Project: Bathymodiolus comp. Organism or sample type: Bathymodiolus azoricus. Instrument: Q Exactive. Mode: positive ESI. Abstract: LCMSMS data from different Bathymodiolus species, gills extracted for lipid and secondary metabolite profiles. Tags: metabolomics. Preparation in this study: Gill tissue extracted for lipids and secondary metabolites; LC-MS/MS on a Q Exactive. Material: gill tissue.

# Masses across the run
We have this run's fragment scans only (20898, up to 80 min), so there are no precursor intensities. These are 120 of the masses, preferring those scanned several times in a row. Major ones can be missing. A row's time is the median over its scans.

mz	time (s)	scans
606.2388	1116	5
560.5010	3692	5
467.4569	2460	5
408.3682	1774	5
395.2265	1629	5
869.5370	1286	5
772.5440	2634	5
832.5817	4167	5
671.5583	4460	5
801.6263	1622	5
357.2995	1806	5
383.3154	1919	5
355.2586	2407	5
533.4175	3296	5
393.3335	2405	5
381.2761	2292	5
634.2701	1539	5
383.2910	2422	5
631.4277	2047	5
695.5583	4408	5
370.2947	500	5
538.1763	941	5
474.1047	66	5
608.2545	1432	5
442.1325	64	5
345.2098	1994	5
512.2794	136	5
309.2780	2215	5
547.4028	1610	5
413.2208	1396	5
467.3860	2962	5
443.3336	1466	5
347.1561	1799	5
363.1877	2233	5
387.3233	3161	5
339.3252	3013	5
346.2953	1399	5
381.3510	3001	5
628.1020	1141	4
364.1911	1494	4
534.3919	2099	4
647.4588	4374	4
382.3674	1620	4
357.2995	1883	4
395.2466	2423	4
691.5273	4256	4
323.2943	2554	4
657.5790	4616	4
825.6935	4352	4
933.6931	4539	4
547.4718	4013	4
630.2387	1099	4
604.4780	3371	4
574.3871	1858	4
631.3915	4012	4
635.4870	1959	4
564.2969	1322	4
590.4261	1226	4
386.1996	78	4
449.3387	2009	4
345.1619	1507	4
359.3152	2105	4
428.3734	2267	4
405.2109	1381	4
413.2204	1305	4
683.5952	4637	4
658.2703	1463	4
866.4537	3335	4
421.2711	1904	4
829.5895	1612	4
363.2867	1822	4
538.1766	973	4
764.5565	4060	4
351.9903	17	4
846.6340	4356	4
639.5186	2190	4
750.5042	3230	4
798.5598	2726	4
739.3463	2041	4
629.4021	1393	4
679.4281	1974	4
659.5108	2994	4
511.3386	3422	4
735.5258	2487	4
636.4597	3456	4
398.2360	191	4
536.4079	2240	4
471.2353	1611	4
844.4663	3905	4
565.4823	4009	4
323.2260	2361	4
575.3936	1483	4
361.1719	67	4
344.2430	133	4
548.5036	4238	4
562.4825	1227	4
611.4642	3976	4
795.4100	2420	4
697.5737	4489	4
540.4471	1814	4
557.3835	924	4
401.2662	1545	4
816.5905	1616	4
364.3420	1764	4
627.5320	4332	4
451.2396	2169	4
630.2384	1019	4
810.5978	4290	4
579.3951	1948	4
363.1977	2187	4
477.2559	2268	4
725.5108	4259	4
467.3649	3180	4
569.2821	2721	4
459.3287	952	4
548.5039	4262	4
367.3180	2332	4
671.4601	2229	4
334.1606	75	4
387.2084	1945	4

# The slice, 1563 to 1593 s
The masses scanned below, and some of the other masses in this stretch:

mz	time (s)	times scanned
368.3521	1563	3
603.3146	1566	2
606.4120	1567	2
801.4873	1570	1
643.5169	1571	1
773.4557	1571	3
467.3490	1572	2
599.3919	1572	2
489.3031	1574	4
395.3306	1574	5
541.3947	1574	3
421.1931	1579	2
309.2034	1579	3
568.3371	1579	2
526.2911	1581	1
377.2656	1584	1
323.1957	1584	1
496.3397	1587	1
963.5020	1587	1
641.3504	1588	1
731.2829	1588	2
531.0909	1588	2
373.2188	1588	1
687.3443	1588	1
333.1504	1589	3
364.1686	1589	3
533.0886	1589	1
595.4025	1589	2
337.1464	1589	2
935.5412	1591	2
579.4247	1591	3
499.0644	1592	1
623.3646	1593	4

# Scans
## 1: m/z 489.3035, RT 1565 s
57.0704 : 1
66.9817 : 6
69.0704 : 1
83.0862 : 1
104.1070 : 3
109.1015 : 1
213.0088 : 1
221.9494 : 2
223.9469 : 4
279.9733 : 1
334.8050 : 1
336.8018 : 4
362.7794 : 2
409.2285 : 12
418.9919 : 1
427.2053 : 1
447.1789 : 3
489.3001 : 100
Low-mass fragments fit 109.1015 C8H13+, 104.1070 C5H14NO+, 83.0862 C6H11+, 69.0704 C5H9+, 57.0704 C4H9+. Possible markers: 104.1070 (choline).

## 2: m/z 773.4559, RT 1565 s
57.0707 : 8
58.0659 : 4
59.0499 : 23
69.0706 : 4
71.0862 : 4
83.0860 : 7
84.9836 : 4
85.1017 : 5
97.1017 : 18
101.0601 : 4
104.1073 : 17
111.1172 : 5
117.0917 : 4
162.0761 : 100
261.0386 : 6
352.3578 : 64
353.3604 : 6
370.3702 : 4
Low-mass fragments fit 104.1073 C5H14NO+, 97.1017 C7H13+, 85.1017 C6H13+, 83.0860 C6H11+, 59.0499 C3H7O+, 57.0707 C4H9+. Possible markers: 104.1073 (choline).

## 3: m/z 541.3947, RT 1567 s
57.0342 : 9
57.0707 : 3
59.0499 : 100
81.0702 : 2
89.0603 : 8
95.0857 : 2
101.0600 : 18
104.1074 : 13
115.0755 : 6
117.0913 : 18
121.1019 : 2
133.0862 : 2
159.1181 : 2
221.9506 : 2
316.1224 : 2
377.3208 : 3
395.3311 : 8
Tentatively PPG (9), CC(O)COC(C)COC(C)COC(C)COC(C)COC(C)COC(C)COC(C)COC(C)CO (C27H56O10, [M+H]+). Estimated probability 0.61. Class: Organooxygen compounds.
Candidates for C27H56O10 [M+H]+, with the chance of each:
- PPG (9), CC(O)COC(C)COC(C)COC(C)COC(C)COC(C)COC(C)COC(C)COC(C)CO: 0.61
- not listed: 0.39
Peak formulas, by exact mass:
- m/z 117.0913 C6H13O2+
- m/z 115.0755 C6H11O2+
- m/z 101.0600 C5H9O2+
- m/z 89.0603 C4H9O2+
- m/z 59.0499 C3H7O+
- m/z 57.0342 C3H5O+

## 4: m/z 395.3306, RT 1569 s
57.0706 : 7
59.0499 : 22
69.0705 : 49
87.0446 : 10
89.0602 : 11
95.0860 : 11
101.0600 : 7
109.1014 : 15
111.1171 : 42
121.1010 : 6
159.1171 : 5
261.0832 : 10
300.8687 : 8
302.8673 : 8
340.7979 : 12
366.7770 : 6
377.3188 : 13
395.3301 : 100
Tentative composition C28H43O+. Estimated probability 0.90.
Candidates for C28H44O2 [M+H-H2O]+, with the chance of each:
- 25-hydroxyvitamin D2, C=C1CCC(O)CC1=CC=C1CCCC2(C)C1CCC2C(C)C=CC(C)C(C)(C)O: 0.18
- C=C1CCC(O)CC1=CC=C1CCCC2(C)C(C(C)C=CCC(C)(C)O)CCC12C: 0.08
- not listed: 0.74
Peak formulas, by exact mass:
- m/z 395.3301 C28H43O+ (precursor)
- m/z 159.1171 C12H15+
- m/z 121.1010 C9H13+
- m/z 111.1171 C8H15+
- m/z 109.1014 C8H13+
- m/z 95.0860 C7H11+
- m/z 69.0705 C5H9+
- m/z 59.0499 C3H7O+
- m/z 57.0706 C4H9+

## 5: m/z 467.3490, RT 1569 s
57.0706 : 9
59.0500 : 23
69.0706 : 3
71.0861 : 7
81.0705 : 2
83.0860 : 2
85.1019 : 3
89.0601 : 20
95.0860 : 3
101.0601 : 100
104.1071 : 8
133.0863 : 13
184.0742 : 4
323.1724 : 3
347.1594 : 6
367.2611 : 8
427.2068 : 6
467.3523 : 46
Low-mass fragments fit 133.0863 C6H13O3+, 104.1071 C5H14NO+, 101.0601 C5H9O2+, 89.0601 C4H9O2+, 71.0861 C5H11+, 57.0706 C4H9+. Possible markers: 89.0601 (polyethylene glycol unit). Formula candidates: C24H52O6P+, score 0.49.

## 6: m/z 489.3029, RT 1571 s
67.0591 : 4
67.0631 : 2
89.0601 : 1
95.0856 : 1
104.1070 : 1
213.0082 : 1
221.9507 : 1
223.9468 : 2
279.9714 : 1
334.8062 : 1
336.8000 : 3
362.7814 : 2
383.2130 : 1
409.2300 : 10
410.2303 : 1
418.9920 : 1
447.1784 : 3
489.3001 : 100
Low-mass fragments fit 104.1070 C5H14NO+, 95.0856 C7H11+, 89.0601 C4H9O2+.

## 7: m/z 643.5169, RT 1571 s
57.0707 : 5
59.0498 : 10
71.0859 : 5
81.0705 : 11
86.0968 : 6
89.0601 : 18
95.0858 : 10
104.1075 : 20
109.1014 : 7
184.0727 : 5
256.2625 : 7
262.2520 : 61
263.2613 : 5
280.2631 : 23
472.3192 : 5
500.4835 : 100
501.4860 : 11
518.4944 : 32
[M+H]+ of C36H71N2O5P; a weak lead is CCCCCCCCCC=CCCC=CC(O)C(COP(=O)(O)CCN)NC(=O)CCCCCCCCCCCCCCC or something close to it. Estimated probability 0.52. Class: Sphingolipids.
Candidates for C36H71N2O5P [M+H]+, with the chance of each:
- CCCCCCCCCC=CCCC=CC(O)C(COP(=O)(O)CCN)NC(=O)CCCCCCCCCCCCCCC: 0.37
- not listed: 0.63
Peak formulas, by exact mass:
- m/z 518.4944 C34H64NO2+
- m/z 500.4835 C34H62NO+
- m/z 472.3192 C25H47NO5P+
- m/z 280.2631 C18H34NO+
- m/z 109.1014 C8H13+
- m/z 104.1075 C5H14NO+
- m/z 95.0858 C7H11+
- m/z 86.0968 C5H12N+
- m/z 81.0705 C6H9+
- m/z 71.0859 C5H11+
- m/z 59.0498 C3H7O+
- m/z 57.0707 C4H9+

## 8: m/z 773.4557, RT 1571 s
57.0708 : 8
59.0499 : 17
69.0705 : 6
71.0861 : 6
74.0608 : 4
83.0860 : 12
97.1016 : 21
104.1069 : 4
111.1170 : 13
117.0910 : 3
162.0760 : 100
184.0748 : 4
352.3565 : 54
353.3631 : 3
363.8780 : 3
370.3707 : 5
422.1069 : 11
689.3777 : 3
Low-mass fragments fit 111.1170 C8H15+, 97.1016 C7H13+, 83.0860 C6H11+, 71.0861 C5H11+, 69.0705 C5H9+, 59.0499 C3H7O+.

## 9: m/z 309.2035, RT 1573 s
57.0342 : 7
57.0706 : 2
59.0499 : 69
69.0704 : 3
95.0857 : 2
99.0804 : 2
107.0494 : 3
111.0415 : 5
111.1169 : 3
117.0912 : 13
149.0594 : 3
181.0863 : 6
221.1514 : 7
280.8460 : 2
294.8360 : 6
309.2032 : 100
Tentatively 2,2,4-Trimethyl-1,3-pentadienol diisobutyrate, CC(C)C(=O)OCC(C)(C)C(OC(=O)C(C)C)C(C)C (C16H30O4, [M+Na]+). Estimated probability 0.52.
Candidates for C16H30O4 [M+Na]+, with the chance of each:
- 2,2,4-Trimethyl-1,3-pentadienol diisobutyrate, CC(C)C(=O)OCC(C)(C)C(OC(=O)C(C)C)C(C)C: 0.52
- not listed: 0.48
Peak formulas, by exact mass:
- m/z 309.2032 C16H30NaO4+ (precursor)
- m/z 221.1514 C12H22NaO2+ loss of C4H8O2
- m/z 117.0912 C6H13O2+
- m/z 111.0415 C4H8NaO2+
- m/z 69.0704 C5H9+
- m/z 59.0499 C3H7O+
- m/z 57.0342 C3H5O+

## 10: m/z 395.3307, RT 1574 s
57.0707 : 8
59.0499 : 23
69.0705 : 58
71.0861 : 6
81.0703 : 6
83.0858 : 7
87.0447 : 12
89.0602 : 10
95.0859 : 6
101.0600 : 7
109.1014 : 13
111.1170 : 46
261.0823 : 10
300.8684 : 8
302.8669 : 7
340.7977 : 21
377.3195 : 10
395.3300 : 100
Tentative composition C28H43O+. Estimated probability 0.90.
Candidates for C28H44O2 [M+H-H2O]+, with the chance of each:
- 25-hydroxyvitamin D2, C=C1CCC(O)CC1=CC=C1CCCC2(C)C1CCC2C(C)C=CC(C)C(C)(C)O: 0.18
- C=C1CCC(O)CC1=CC=C1CCCC2(C)C(C(C)C=CCC(C)(C)O)CCC12C: 0.08
- not listed: 0.74
Peak formulas, by exact mass:
- m/z 395.3300 C28H43O+ (precursor)
- m/z 111.1170 C8H15+
- m/z 109.1014 C8H13+
- m/z 95.0859 C7H11+
- m/z 83.0858 C6H11+
- m/z 81.0703 C6H9+
- m/z 71.0861 C5H11+
- m/z 69.0705 C5H9+
- m/z 59.0499 C3H7O+
- m/z 57.0707 C4H9+

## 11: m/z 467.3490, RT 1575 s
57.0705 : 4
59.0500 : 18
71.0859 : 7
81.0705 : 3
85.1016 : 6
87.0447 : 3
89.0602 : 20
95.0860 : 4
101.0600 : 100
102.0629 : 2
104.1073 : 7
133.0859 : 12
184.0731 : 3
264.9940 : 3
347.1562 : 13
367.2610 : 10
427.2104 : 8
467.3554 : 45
Formula candidates: C24H52O6P+, score 0.56. Top candidate: [M+H]+ of C24H51O6P. If C24H52O6P+: fragment formulas: 367.2610 C18H40O5P+, 101.0600 C5H9O2+, 85.1016 C6H13+, 71.0859 C5H11+, 59.0500 C3H7O+.

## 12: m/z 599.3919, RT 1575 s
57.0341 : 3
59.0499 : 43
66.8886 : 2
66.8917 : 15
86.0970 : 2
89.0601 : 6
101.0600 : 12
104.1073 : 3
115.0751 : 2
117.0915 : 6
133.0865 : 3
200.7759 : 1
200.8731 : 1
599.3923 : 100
Low-mass fragments fit 133.0865 C6H13O3+, 117.0915 C6H13O2+, 104.1073 C5H14NO+, 101.0600 C5H9O2+, 89.0601 C4H9O2+, 59.0499 C3H7O+, 57.0341 C3H5O+.

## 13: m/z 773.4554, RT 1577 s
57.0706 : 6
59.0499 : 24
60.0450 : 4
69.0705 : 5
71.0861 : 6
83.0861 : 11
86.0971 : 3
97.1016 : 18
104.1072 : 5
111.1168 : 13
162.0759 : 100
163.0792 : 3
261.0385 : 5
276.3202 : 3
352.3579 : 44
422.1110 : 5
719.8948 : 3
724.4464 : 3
Low-mass fragments fit 111.1168 C8H15+, 97.1016 C7H13+, 83.0861 C6H11+, 71.0861 C5H11+, 69.0705 C5H9+, 59.0499 C3H7O+, 57.0706 C4H9+.

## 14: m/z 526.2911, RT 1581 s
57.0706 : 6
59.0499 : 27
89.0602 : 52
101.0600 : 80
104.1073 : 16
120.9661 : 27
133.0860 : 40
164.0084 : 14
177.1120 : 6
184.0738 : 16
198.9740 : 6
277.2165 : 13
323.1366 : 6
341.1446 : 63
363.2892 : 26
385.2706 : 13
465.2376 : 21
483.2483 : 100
Composition C25H46NNaO7P+; not identified further. Estimated probability 0.95. Class: Glycerophospholipids.
Peak formulas, by exact mass:
- m/z 483.2483 C23H41NaO7P+ loss of C2H5N
- m/z 465.2376 C23H39NaO6P+ loss of C2H7NO
- m/z 277.2165 C18H29O2+
- m/z 164.0084 C2H8NNaO4P+
- m/z 104.1073 C5H14NO+
- m/z 101.0600 C5H9O2+
- m/z 59.0499 C3H7O+
- m/z 57.0706 C4H9+

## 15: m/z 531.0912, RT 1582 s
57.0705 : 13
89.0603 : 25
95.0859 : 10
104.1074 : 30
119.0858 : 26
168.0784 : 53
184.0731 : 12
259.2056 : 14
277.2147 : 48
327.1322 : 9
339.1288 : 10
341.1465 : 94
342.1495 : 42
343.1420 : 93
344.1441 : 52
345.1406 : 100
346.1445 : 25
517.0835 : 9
Low-mass fragments fit 119.0858 C9H11+, 104.1074 C5H14NO+, 95.0859 C7H11+, 89.0603 C4H9O2+, 57.0705 C4H9+. Possible markers: 104.1074 (choline), 89.0603 (polyethylene glycol unit).

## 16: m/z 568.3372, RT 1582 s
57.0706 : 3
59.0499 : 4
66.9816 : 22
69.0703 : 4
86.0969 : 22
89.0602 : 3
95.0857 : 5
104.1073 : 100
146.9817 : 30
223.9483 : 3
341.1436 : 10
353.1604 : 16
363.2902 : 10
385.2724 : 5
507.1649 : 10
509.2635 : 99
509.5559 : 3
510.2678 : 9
Likely formula C28H52NO7P ([M+Na]+, ion C28H52NNaO7P+). Estimated probability 0.91. Class: Glycerophospholipids.
Peak formulas, by exact mass:
- m/z 509.2635 C25H43NaO7P+ loss of C3H9N
- m/z 363.2902 C23H39O3+
- m/z 146.9817 C2H5NaO4P+
- m/z 104.1073 C5H14NO+
- m/z 95.0857 C7H11+
- m/z 86.0969 C5H12N+

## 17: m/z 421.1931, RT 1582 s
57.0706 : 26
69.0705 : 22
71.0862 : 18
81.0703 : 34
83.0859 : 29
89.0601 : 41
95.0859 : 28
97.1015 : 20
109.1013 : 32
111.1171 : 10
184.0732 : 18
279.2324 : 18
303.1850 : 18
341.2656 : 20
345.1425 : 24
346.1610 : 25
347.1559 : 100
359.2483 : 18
Neutral losses: C2H5NO2 to 346.1610. Low-mass fragments fit 111.1171 C8H15+, 109.1013 C8H13+, 97.1015 C7H13+, 95.0859 C7H11+, 89.0601 C4H9O2+, 83.0859 C6H11+, 81.0703 C6H9+, 71.0862 C5H11+, 69.0705 C5H9+, 57.0706 C4H9+. Possible markers: 89.0601 (polyethylene glycol unit). Formula candidates: C16H29N4O9+, score 0.16.

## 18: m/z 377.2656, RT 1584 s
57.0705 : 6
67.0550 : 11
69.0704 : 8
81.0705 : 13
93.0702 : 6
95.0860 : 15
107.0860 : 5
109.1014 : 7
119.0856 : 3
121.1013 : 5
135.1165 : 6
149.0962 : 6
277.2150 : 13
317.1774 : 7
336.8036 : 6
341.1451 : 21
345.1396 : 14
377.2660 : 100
Tentative composition C21H38NaO4+. This ion alone may not settle the call. Estimated probability 0.88.
Peak formulas, by exact mass:
- m/z 377.2660 C21H38NaO4+ (precursor)
- m/z 277.2150 C16H30NaO2+
- m/z 149.0962 C10H13O+
- m/z 135.1165 C10H15+
- m/z 121.1013 C9H13+
- m/z 119.0856 C9H11+
- m/z 109.1014 C8H13+
- m/z 107.0860 C8H11+
- m/z 95.0860 C7H11+
- m/z 93.0702 C7H9+
- m/z 81.0705 C6H9+
- m/z 69.0704 C5H9+
- m/z 67.0550 C5H7+
- m/z 57.0705 C4H9+

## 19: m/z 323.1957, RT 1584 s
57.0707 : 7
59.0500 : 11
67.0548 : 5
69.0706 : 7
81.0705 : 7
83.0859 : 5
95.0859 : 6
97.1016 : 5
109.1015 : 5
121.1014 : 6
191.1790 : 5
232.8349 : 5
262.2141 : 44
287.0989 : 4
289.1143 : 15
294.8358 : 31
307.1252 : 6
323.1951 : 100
Low-mass fragments fit 121.1014 C9H13+, 109.1015 C8H13+, 97.1016 C7H13+, 95.0859 C7H11+, 83.0859 C6H11+, 81.0705 C6H9+, 69.0706 C5H9+, 67.0548 C5H7+, 59.0500 C3H7O+, 57.0707 C4H9+.

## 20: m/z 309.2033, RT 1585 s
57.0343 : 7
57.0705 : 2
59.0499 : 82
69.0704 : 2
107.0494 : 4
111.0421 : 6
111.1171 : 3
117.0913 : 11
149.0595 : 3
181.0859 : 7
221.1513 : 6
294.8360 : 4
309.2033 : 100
Tentatively 2,2,4-Trimethyl-1,3-pentadienol diisobutyrate, CC(C)C(=O)OCC(C)(C)C(OC(=O)C(C)C)C(C)C (C16H30O4, [M+Na]+). Estimated probability 0.52.
Candidates for C16H30O4 [M+Na]+, with the chance of each:
- 2,2,4-Trimethyl-1,3-pentadienol diisobutyrate, CC(C)C(=O)OCC(C)(C)C(OC(=O)C(C)C)C(C)C: 0.52
- not listed: 0.48
Peak formulas, by exact mass:
- m/z 309.2033 C16H30NaO4+ (precursor)
- m/z 221.1513 C12H22NaO2+ loss of C4H8O2
- m/z 117.0913 C6H13O2+
- m/z 111.1171 C8H15+
- m/z 111.0421 C4H8NaO2+
- m/z 107.0494 C7H7O+
- m/z 59.0499 C3H7O+
- m/z 57.0343 C3H5O+

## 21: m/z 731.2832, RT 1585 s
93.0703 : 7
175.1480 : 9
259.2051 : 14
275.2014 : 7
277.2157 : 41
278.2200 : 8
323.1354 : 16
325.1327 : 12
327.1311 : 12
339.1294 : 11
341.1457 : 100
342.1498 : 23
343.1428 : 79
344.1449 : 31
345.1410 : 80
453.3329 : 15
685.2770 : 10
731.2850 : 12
Low-mass fragments fit 93.0703 C7H9+. Formula candidates: C27H47N4O19+, score 0.37.

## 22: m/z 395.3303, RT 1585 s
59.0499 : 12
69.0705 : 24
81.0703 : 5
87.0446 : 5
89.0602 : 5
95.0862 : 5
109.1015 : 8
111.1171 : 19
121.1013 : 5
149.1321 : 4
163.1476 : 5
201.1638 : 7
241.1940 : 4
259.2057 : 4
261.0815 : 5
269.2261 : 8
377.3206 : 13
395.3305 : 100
Tentative composition C28H43O+. Estimated probability 0.90.
Candidates for C28H44O2 [M+H-H2O]+, with the chance of each:
- 25-hydroxyvitamin D2, C=C1CCC(O)CC1=CC=C1CCCC2(C)C1CCC2C(C)C=CC(C)C(C)(C)O: 0.18
- C=C1CCC(O)CC1=CC=C1CCCC2(C)C(C(C)C=CCC(C)(C)O)CCC12C: 0.08
- not listed: 0.74
Peak formulas, by exact mass:
- m/z 395.3305 C28H43O+ (precursor)
- m/z 377.3206 C28H41+ loss of H2O
- m/z 269.2261 C20H29+
- m/z 259.2057 C18H27O+
- m/z 201.1638 C15H21+
- m/z 163.1476 C12H19+
- m/z 149.1321 C11H17+
- m/z 121.1013 C9H13+
- m/z 111.1171 C8H15+
- m/z 109.1015 C8H13+
- m/z 95.0862 C7H11+
- m/z 81.0703 C6H9+
- m/z 69.0705 C5H9+
- m/z 59.0499 C3H7O+

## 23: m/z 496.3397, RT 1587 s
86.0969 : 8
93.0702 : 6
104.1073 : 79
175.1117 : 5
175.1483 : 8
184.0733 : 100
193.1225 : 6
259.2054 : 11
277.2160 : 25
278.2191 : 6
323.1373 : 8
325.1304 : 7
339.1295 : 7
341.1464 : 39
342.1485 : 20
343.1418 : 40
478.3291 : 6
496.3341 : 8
Lipid: LPC 16:0 (C24H50NO7P, [M+H]+).
Peak formulas, by exact mass:
- m/z 478.3291 C24H49NO6P+ loss of H2O
- m/z 259.2054 C18H27O+
- m/z 193.1225 C12H17O2+
- m/z 184.0733 C5H15NO4P+
- m/z 175.1483 C13H19+
- m/z 175.1117 C12H15O+
- m/z 104.1073 C5H14NO+
- m/z 93.0702 C7H9+
- m/z 86.0969 C5H12N+

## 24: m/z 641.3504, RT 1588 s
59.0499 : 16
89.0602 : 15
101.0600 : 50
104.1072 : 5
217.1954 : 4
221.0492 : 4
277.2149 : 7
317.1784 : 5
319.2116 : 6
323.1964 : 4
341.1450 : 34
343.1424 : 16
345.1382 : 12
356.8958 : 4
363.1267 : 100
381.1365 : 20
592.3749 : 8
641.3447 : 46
Low-mass fragments fit 101.0600 C5H9O2+, 89.0602 C4H9O2+, 59.0499 C3H7O+. Possible markers: 89.0602 (polyethylene glycol unit).

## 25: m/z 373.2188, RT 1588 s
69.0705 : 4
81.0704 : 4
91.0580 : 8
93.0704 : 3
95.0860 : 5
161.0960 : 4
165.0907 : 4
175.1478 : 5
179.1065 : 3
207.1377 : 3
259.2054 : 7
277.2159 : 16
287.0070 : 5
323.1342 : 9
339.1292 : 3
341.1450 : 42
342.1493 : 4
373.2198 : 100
Low-mass fragments fit 95.0860 C7H11+, 93.0704 C7H9+, 81.0704 C6H9+, 69.0705 C5H9+.

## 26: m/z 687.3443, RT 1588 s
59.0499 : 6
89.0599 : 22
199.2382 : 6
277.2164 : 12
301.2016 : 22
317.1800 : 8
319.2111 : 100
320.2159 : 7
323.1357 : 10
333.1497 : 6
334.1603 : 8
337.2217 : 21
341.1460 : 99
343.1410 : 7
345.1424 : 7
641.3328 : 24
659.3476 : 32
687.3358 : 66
Low-mass fragments fit 89.0599 C4H9O2+, 59.0499 C3H7O+. Possible markers: 89.0599 (polyethylene glycol unit).

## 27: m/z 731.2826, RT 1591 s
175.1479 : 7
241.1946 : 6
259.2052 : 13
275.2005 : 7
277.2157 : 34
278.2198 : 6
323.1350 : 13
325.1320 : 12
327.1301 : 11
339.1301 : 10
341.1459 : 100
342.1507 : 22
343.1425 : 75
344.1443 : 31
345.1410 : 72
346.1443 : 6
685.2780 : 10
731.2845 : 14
Neutral losses: CH2O2 to 685.2780. Formula candidates: C27H47N4O19+, score 0.41.

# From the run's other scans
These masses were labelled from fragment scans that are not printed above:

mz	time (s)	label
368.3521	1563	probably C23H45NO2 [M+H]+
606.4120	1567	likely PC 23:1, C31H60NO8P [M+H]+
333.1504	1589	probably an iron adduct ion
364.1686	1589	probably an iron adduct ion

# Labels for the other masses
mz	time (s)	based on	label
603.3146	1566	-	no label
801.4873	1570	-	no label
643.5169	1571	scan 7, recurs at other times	tentatively CCCCCCCCCC=CCCC=CC(O)C(COP(=O)(O)CCN)NC(=O)CCCCCCCCCCCCCCC or an isomer, C36H71N2O5P [M+H]+ (perhaps background, or a peak's tail)
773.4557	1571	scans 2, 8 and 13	no label
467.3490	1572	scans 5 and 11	no label
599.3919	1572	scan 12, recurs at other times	no label (perhaps background, or a peak's tail)
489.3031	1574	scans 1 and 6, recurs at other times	no label (perhaps background, or a peak's tail)
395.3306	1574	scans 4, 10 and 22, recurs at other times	tentatively C28H43O+ (perhaps background, or a peak's tail)
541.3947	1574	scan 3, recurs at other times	tentatively PPG (9), C27H56O10 [M+H]+, usually a lab contaminant (perhaps background, or a peak's tail)
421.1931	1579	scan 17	no label
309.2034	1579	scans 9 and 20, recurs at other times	tentatively 2,2,4-Trimethyl-1,3-pentadienol diisobutyrate, C16H30O4 [M+Na]+, usually a lab contaminant (perhaps background, or a peak's tail)
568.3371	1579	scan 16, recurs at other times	probably C28H52NO7P [M+Na]+ (perhaps background, or a peak's tail)
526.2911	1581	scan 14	C25H46NNaO7P+
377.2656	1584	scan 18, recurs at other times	tentatively C21H38NaO4+ (perhaps background, or a peak's tail)
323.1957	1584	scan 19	no label
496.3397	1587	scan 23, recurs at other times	LPC 16:0, C24H50NO7P [M+H]+ (perhaps background, or a peak's tail)
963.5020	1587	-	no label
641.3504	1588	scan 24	no label
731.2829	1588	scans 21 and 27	no label
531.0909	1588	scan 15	no label
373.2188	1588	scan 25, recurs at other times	no label (perhaps background, or a peak's tail)
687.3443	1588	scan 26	no label
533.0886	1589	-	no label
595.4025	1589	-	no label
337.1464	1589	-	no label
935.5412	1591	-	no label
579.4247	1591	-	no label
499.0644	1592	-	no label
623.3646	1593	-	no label